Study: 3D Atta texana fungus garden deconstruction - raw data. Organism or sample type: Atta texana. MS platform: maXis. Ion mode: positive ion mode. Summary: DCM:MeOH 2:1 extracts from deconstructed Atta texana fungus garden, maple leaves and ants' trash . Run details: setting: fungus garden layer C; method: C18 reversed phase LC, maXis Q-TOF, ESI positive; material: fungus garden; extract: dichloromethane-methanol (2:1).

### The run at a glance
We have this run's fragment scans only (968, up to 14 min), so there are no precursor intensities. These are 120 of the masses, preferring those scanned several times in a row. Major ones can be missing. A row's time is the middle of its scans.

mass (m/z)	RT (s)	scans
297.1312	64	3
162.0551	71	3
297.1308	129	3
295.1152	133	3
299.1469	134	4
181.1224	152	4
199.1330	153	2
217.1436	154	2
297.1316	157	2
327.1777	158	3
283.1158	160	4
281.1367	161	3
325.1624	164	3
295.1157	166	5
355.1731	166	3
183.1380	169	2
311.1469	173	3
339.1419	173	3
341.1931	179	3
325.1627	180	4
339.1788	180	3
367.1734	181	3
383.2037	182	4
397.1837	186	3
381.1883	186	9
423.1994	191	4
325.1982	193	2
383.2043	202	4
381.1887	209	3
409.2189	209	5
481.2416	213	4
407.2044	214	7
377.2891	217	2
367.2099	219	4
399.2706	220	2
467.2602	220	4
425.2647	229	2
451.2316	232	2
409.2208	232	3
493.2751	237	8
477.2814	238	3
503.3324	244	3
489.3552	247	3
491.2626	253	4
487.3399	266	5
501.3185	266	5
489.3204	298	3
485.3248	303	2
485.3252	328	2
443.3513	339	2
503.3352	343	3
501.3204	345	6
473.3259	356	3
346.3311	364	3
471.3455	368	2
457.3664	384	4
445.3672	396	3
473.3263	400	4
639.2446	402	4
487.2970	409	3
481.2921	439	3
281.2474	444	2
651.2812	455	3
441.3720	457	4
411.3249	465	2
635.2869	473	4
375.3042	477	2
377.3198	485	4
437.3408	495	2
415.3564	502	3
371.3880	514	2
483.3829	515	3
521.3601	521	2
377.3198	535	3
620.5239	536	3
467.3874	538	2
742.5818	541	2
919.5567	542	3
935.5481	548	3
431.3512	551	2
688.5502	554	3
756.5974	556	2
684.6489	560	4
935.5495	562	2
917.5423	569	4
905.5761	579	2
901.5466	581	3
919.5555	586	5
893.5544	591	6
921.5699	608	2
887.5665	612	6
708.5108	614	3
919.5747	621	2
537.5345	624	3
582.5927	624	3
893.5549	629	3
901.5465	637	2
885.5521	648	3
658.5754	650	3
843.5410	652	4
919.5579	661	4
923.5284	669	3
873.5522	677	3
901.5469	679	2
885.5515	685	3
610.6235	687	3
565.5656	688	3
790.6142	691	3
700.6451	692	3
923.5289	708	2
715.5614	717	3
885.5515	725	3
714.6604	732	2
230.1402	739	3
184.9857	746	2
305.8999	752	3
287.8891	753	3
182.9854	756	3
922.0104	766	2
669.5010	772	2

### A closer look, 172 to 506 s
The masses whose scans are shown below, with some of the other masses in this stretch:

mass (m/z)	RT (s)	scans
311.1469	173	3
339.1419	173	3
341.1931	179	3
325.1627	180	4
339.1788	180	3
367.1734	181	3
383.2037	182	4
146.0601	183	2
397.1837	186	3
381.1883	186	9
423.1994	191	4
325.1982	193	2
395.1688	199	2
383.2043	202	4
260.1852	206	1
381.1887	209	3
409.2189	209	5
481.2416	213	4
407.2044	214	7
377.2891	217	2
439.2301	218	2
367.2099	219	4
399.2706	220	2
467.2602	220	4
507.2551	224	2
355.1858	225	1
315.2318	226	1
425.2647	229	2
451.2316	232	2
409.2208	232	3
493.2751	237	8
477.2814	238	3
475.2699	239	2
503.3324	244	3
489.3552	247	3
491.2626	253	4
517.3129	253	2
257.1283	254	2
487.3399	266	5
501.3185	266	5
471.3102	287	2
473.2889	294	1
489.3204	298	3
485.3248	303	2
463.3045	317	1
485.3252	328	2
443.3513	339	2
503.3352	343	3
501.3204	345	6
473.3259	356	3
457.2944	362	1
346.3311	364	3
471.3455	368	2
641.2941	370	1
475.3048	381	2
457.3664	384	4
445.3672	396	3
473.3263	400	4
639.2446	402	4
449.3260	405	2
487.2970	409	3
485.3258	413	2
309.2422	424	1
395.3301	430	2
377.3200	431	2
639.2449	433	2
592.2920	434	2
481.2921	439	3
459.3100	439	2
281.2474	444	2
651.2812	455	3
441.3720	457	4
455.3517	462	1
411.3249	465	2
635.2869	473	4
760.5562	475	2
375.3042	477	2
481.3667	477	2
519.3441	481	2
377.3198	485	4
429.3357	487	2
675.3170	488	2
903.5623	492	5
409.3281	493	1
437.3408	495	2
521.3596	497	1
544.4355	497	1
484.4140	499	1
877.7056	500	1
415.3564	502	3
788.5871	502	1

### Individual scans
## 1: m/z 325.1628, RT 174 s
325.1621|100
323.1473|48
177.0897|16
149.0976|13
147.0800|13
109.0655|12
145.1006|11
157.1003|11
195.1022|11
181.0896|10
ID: Ion formula probably C15H26NaO6+. This scan alone may not settle the call.

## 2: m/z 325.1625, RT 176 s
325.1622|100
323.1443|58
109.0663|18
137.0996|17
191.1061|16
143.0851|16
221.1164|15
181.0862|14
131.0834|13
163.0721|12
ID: Ion formula probably C15H26NaO6+. This scan alone may not settle the call.

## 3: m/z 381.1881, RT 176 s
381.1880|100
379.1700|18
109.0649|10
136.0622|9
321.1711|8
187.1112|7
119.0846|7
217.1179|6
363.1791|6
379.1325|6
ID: Losses from the precursor: H2O to 363.1791. By mass alone: 109.0649 C7H9O+. Formula: undetermined. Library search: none.

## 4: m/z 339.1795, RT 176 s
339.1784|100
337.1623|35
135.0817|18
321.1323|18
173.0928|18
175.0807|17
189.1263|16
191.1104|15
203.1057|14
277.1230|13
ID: Ion formula probably C18H27O6+. This scan alone may not settle the call.

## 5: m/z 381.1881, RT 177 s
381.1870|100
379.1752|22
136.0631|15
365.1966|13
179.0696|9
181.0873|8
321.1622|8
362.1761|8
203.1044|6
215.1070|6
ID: Formula: undetermined. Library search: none.

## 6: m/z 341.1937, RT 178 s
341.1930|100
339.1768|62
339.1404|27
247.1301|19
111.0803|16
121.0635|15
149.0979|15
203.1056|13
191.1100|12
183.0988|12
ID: By mass alone: 111.0803 C7H11O+. Formula: undetermined. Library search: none.

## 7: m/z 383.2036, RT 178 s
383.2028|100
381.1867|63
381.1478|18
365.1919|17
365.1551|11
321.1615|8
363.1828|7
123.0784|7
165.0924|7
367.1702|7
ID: Losses from the precursor: H2O to 365.1919. Formula: undetermined. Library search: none.

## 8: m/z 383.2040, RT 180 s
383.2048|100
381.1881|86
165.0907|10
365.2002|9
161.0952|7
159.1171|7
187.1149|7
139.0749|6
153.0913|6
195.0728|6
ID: By mass alone: 159.1171 C12H15+, 153.0913 C9H13O2+. Formula: undetermined. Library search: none.

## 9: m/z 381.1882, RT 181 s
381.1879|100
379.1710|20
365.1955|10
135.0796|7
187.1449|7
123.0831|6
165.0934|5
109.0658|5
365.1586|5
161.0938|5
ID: Ion formula probably C18H30NaO7+. Another ion of the same compound would help confirm this.

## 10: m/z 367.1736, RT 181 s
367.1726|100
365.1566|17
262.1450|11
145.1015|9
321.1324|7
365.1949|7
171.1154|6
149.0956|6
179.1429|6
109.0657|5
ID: Ion formula probably C19H27O7+. This scan alone may not settle the call.

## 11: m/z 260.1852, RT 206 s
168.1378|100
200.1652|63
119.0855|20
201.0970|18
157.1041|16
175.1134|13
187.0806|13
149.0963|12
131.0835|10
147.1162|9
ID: Ion formula C13H26NO4+; adduct and structure open.
Fragment ions:
  200.1652 = C11H22NO2+ (C2H4O2 lost)
  168.1378 = C10H18NO+ (C3H8O3 lost)
  149.0963 = C10H13O+
  147.1162 = C11H15+
  119.0855 = C9H11+

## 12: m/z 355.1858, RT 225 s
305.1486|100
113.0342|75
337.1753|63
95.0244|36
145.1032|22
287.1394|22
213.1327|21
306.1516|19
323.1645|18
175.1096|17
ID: Losses from the precursor: H2O to 337.1753. Tentative formulas, best first: C17H27N2O6+, score 0.81. Top candidate: [M+H]+ of C17H26N2O6. Assuming C17H27N2O6+: peaks explained: 337.1753 C17H25N2O5+, 305.1486 C16H21N2O4+, 287.1394 C16H19N2O3+, 113.0342 C4H5N2O2+, 95.0244 C4H3N2O+. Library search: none.

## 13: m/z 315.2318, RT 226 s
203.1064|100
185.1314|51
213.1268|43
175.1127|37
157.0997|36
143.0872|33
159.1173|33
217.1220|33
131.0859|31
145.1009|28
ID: Ion formula C21H31O2+; adduct and structure open.
Fragment ions:
  217.1220 = C14H17O2+ (C7H14 lost)
  213.1268 = C15H17O+
  203.1064 = C13H15O2+
  185.1314 = C14H17+
  159.1173 = C12H15+
  145.1009 = C11H13+
  131.0859 = C10H11+

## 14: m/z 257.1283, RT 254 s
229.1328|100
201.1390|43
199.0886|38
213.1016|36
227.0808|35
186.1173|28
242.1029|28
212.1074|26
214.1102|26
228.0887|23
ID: Ion formula C15H17N2O2+; adduct and structure open.
Fragment ions:
  229.1328 = C14H17N2O+ (CO lost)
  228.0887 = C13H12N2O2+•
  227.0808 = C13H11N2O2+ (C2H6 lost)
  214.1102 = C13H14N2O+•
  213.1016 = C13H13N2O+ (C2H4O lost)
  212.1074 = C14H14NO+ (CH3NO lost)
  201.1390 = C13H17N2+ (C2O2 lost)

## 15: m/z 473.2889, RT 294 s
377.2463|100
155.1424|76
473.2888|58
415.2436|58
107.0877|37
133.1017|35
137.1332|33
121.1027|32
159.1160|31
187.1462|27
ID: Ion formula C28H41O6+; adduct and structure open.
Fragment ions:
  473.2888 = C28H41O6+ precursor
  377.2463 = C26H33O2+
  159.1160 = C12H15+
  155.1424 = C10H19O+
  137.1332 = C10H17+
  133.1017 = C10H13+

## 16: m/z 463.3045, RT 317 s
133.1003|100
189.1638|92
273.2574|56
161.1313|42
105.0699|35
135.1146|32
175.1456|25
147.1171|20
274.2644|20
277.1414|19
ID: Ion formula C27H43O6+; adduct and structure open.
Fragment ions:
  274.2644 = C20H34+•
  273.2574 = C20H33+
  189.1638 = C14H21+
  147.1171 = C11H15+
  133.1003 = C10H13+
  105.0699 = C8H9+

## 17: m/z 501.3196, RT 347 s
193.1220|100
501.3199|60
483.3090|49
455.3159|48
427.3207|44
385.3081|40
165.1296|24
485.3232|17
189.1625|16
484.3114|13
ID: Ion formula C30H45O6+; adduct and structure open.
Fragment ions:
  501.3199 = C30H45O6+ precursor
  483.3090 = C30H43O5+ (H2O lost)
  455.3159 = C29H43O4+ (CH2O2 lost)
  427.3207 = C28H43O3+ (C2H2O3 lost)
  385.3081 = C26H41O2+
  193.1220 = C12H17O2+

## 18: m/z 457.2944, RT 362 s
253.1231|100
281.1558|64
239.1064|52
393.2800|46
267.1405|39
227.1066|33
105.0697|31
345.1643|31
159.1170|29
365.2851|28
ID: Ion formula C28H41O5+; adduct and structure open.
Fragment ions:
  393.2800 = C27H37O2+ (CH2O2 + H2O lost)
  365.2851 = C26H37O+ (C2H4O4 lost)
  253.1231 = C17H17O2+
  239.1064 = C16H15O2+
  227.1066 = C15H15O2+
  159.1170 = C12H15+
  105.0697 = C8H9+

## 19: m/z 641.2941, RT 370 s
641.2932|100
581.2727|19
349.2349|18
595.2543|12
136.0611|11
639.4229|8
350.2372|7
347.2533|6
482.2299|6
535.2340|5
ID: Losses from the precursor: C2H6O to 595.2543, C2H4O2 to 581.2727. Formula: undetermined. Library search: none.

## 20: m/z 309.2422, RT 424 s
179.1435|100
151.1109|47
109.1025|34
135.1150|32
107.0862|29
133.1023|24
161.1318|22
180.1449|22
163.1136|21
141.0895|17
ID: Ion formula C19H33O3+; adduct and structure open.

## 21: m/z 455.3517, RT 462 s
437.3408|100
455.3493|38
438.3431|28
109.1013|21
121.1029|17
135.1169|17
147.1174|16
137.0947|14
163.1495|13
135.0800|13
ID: Ion formula C30H47O3+; adduct and structure open.
Fragment ions:
  455.3493 = C30H47O3+ precursor
  437.3408 = C30H45O2+ (H2O lost)
  147.1174 = C11H15+
  135.1169 = C10H15+
  135.0800 = C9H11O+
  109.1013 = C8H13+

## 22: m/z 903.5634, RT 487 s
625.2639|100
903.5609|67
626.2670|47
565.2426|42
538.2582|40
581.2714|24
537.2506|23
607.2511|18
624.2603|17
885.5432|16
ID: Likely formula C55H74N4O7 ([M+H]+, ion C55H75N4O7+). This scan alone may not settle the call.
Fragment ions:
  903.5609 = C55H75N4O7+ precursor
  625.2639 = C35H37N4O7+
  624.2603 = C35H36N4O7+•
  565.2426 = C33H33N4O5+
  538.2582 = C34H36NO5+
  537.2506 = C32H33N4O4+

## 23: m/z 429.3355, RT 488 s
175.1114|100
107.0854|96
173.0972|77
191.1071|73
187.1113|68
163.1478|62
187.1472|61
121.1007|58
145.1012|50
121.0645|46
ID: Likely formula C28H44O3 ([M+H]+, ion C28H45O3+).
Fragment ions:
  191.1071 = C12H15O2+
  187.1472 = C14H19+
  187.1113 = C13H15O+
  175.1114 = C12H15O+
  163.1478 = C12H19+
  145.1012 = C11H13+
  121.1007 = C9H13+
  121.0645 = C8H9O+
  107.0854 = C8H11+
Ranked candidates for C28H44O3 [M+H]+:
  Ergosterol peroxide, CC(C)C(C)C=CC(C)C1CCC2C1(C)CCC1C23C=CC2(CC(O)CCC12C)OO3: 30%
  CC(C)CC=CC(C)C1CCC2C1(C)CCC1C23C=CC2(CC(C)(O)CCC12C)OO3: 9%
  CC(C)C(C)C=CC(C)C1CCC2(C)C1CCC1C3(C)CCC(O)CC34C=CC12OO4: 4%
  other: 57%

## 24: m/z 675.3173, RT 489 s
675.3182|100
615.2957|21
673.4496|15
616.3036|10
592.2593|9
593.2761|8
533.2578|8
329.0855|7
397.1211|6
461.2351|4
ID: Ion formula probably C40H43N4O6+. This scan alone may not settle the call.
Fragment ions:
  675.3182 = C40H43N4O6+ precursor
  615.2957 = C38H39N4O4+ (C2H4O2 lost)
  593.2761 = C35H37N4O5+ (C5H6O lost)
  592.2593 = C39H34N3O3+
  533.2578 = C38H33N2O+
  397.1211 = C29H17O2+

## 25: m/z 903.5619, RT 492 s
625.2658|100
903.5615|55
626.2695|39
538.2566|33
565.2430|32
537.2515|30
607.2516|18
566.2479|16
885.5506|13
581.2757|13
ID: Likely formula C55H74N4O7 ([M+H]+, ion C55H75N4O7+). This scan alone may not settle the call.
Fragment ions:
  903.5615 = C55H75N4O7+ precursor
  885.5506 = C55H73N4O6+ (H2O lost)
  625.2658 = C35H37N4O7+
  607.2516 = C35H35N4O6+
  581.2757 = C34H37N4O5+
  565.2430 = C33H33N4O5+
  537.2515 = C32H33N4O4+

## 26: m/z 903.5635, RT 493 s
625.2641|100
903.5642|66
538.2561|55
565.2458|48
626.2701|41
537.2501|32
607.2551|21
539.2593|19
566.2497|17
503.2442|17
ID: Likely formula C55H74N4O7 ([M+H]+, ion C55H75N4O7+). This scan alone may not settle the call.
Fragment ions:
  903.5642 = C55H75N4O7+ precursor
  625.2641 = C35H37N4O7+
  607.2551 = C35H35N4O6+
  565.2458 = C33H33N4O5+
  537.2501 = C32H33N4O4+

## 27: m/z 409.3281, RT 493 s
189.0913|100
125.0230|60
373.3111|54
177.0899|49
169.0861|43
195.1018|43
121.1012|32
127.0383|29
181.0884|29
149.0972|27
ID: By mass alone: 121.1012 C9H13+. Formula: undetermined. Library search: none.

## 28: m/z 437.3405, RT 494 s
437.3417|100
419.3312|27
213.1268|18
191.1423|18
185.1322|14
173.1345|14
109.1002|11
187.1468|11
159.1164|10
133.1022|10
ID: Likely formula C30H44O2 ([M+H]+, ion C30H45O2+). Likely class: Prenol lipids.
Fragment ions:
  437.3417 = C30H45O2+ precursor
  419.3312 = C30H43O+ (H2O lost)
  213.1268 = C15H17O+
  191.1423 = C13H19O+
  185.1322 = C14H17+
  159.1164 = C12H15+
  109.1002 = C8H13+

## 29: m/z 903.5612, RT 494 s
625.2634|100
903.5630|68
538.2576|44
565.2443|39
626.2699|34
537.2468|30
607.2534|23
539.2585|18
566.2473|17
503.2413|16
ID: Likely formula C55H74N4O7 ([M+H]+, ion C55H75N4O7+). This scan alone may not settle the call.
Fragment ions:
  903.5630 = C55H75N4O7+ precursor
  626.2699 = C35H38N4O7+•
  625.2634 = C35H37N4O7+
  607.2534 = C35H35N4O6+
  565.2443 = C33H33N4O5+
  538.2576 = C34H36NO5+

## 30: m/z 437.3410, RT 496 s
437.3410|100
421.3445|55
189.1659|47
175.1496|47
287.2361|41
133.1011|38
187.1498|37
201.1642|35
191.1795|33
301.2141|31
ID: Ion formula C30H45O2+; adduct and structure open.

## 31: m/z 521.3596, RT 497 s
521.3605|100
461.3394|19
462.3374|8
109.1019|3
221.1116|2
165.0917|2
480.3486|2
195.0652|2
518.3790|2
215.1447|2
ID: Ion formula probably C32H50NaO4+.
Fragment ions:
  521.3605 = C32H50NaO4+ precursor
  461.3394 = C30H46NaO2+ (C2H4O2 lost)
  195.0652 = C10H11O4+
  165.0917 = C10H13O2+
  109.1019 = C8H13+

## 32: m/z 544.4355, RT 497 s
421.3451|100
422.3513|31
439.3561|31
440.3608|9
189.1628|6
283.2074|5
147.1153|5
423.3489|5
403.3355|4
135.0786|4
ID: Likely formula C34H54O4 ([M+NH4]+, ion C34H58NO4+). Much of the strong signal is not assigned to this ion.

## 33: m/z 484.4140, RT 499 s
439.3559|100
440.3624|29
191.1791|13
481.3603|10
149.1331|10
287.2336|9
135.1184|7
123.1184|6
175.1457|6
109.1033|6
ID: Ion formula probably C32H54NO2+. This scan alone may not settle the call.
Fragment ions:
  440.3624 = C30H48O2+•
  439.3559 = C30H47O2+ (C2H7N lost)
  191.1791 = C14H23+
  149.1331 = C11H17+

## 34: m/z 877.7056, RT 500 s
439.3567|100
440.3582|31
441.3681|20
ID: Likely formula C30H46O2 ([2M+H]+, ion C60H93O4+). Another ion of the same compound would help confirm this.
Fragment ions:
  439.3567 = C30H47O2+

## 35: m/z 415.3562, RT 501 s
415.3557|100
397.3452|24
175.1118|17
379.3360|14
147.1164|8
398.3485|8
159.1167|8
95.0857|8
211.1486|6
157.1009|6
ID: Likely formula C28H46O2 ([M+H]+, ion C28H47O2+). Likely class: Steroids and steroid derivatives.
Fragment ions:
  415.3557 = C28H47O2+ precursor
  397.3452 = C28H45O+ (H2O lost)
  379.3360 = C28H43+ (2 H2O lost)
  211.1486 = C16H19+
  175.1118 = C12H15O+
  159.1167 = C12H15+
  157.1009 = C12H13+
  147.1164 = C11H15+
  95.0857 = C7H11+
Ranked candidates for C28H46O2 [M+H]+:
  CC(C)C(C)CCC(C)C1CCC2C3C(C=O)=C4CC(O)CCC4(C)C3CCC12C: 17%
  7-Ketocampesterol, CC(C)C(C)CCC(C)C1CCC2C3C(=O)C=C4CC(O)CCC4(C)C3CCC12C: 12%
  CCC(CCCC1CCC2C3C(=O)C=C4CC(O)CCC4(C)C3CCC12C)C(C)C: 3%
  other: 68%

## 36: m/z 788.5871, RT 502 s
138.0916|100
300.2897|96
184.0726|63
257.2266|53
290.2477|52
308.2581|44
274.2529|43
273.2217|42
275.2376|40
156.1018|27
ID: By mass alone: 156.1018 C8H14NO2+, 138.0916 C8H12NO+. Formula: undetermined. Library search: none.

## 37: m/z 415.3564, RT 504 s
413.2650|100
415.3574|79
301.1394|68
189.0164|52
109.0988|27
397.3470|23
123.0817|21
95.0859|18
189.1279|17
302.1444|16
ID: Likely formula C28H46O2 ([M+H]+, ion C28H47O2+). Much of the strong signal is not assigned to this ion.

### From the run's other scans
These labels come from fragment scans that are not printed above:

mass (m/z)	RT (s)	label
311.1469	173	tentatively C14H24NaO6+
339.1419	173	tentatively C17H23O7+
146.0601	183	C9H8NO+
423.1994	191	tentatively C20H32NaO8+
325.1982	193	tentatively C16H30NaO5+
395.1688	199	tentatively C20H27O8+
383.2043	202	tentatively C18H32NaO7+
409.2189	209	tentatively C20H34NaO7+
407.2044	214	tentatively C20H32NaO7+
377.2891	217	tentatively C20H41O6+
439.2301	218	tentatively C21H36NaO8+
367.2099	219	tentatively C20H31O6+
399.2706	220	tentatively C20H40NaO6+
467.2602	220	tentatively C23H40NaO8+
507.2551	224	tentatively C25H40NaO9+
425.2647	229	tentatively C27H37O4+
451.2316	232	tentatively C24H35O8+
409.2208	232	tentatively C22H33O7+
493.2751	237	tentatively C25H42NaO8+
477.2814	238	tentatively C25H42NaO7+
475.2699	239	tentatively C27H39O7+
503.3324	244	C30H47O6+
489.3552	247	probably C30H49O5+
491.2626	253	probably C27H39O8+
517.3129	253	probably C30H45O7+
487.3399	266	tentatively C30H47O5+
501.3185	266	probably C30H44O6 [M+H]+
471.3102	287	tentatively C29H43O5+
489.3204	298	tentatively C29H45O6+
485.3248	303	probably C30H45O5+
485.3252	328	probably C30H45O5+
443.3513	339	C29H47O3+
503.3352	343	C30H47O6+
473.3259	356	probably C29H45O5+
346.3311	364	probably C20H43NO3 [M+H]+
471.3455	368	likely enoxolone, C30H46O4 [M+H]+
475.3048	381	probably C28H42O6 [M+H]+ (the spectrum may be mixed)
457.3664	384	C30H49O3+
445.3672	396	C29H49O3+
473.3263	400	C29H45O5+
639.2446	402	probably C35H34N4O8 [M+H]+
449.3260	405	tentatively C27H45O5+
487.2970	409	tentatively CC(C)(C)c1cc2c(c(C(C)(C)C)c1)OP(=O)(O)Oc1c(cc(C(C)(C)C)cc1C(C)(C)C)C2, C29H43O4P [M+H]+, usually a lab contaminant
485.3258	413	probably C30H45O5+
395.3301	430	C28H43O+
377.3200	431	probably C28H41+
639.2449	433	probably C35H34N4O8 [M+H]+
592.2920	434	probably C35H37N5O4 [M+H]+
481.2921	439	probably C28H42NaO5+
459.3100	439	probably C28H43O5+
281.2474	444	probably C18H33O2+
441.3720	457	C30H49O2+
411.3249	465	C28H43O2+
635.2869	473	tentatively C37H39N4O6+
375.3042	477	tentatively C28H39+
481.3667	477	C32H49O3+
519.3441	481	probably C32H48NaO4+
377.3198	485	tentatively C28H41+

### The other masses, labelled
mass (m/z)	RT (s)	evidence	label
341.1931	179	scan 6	not assigned
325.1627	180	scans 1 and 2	tentatively C15H26NaO6+
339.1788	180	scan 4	tentatively C18H27O6+
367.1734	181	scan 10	tentatively C19H27O7+
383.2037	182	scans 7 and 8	not assigned
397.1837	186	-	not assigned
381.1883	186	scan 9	tentatively C18H30NaO7+
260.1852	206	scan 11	C13H26NO4+
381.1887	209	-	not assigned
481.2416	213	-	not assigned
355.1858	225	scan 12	not assigned
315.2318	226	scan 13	C21H31O2+
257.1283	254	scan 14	C15H17N2O2+
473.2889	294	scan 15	C28H41O6+
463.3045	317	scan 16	C27H43O6+
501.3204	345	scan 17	C30H45O6+
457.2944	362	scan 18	C28H41O5+
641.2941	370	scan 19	not assigned
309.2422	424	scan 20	probably C19H33O3+
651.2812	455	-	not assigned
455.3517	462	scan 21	C30H47O3+
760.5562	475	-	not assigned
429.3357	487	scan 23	probably C28H44O3 [M+H]+
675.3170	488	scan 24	tentatively C40H43N4O6+
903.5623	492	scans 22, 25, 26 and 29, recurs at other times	probably C55H74N4O7 [M+H]+ (perhaps background, or a peak's tail)
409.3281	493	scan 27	not assigned
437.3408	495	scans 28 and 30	probably C30H44O2 [M+H]+
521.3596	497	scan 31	tentatively C32H50NaO4+
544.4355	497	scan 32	probably C34H54O4 [M+NH4]+ (the spectrum may be mixed)
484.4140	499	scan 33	tentatively C32H54NO2+
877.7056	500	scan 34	probably C30H46O2 [2M+H]+
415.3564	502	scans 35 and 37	probably C28H46O2 [M+H]+
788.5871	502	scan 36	not assigned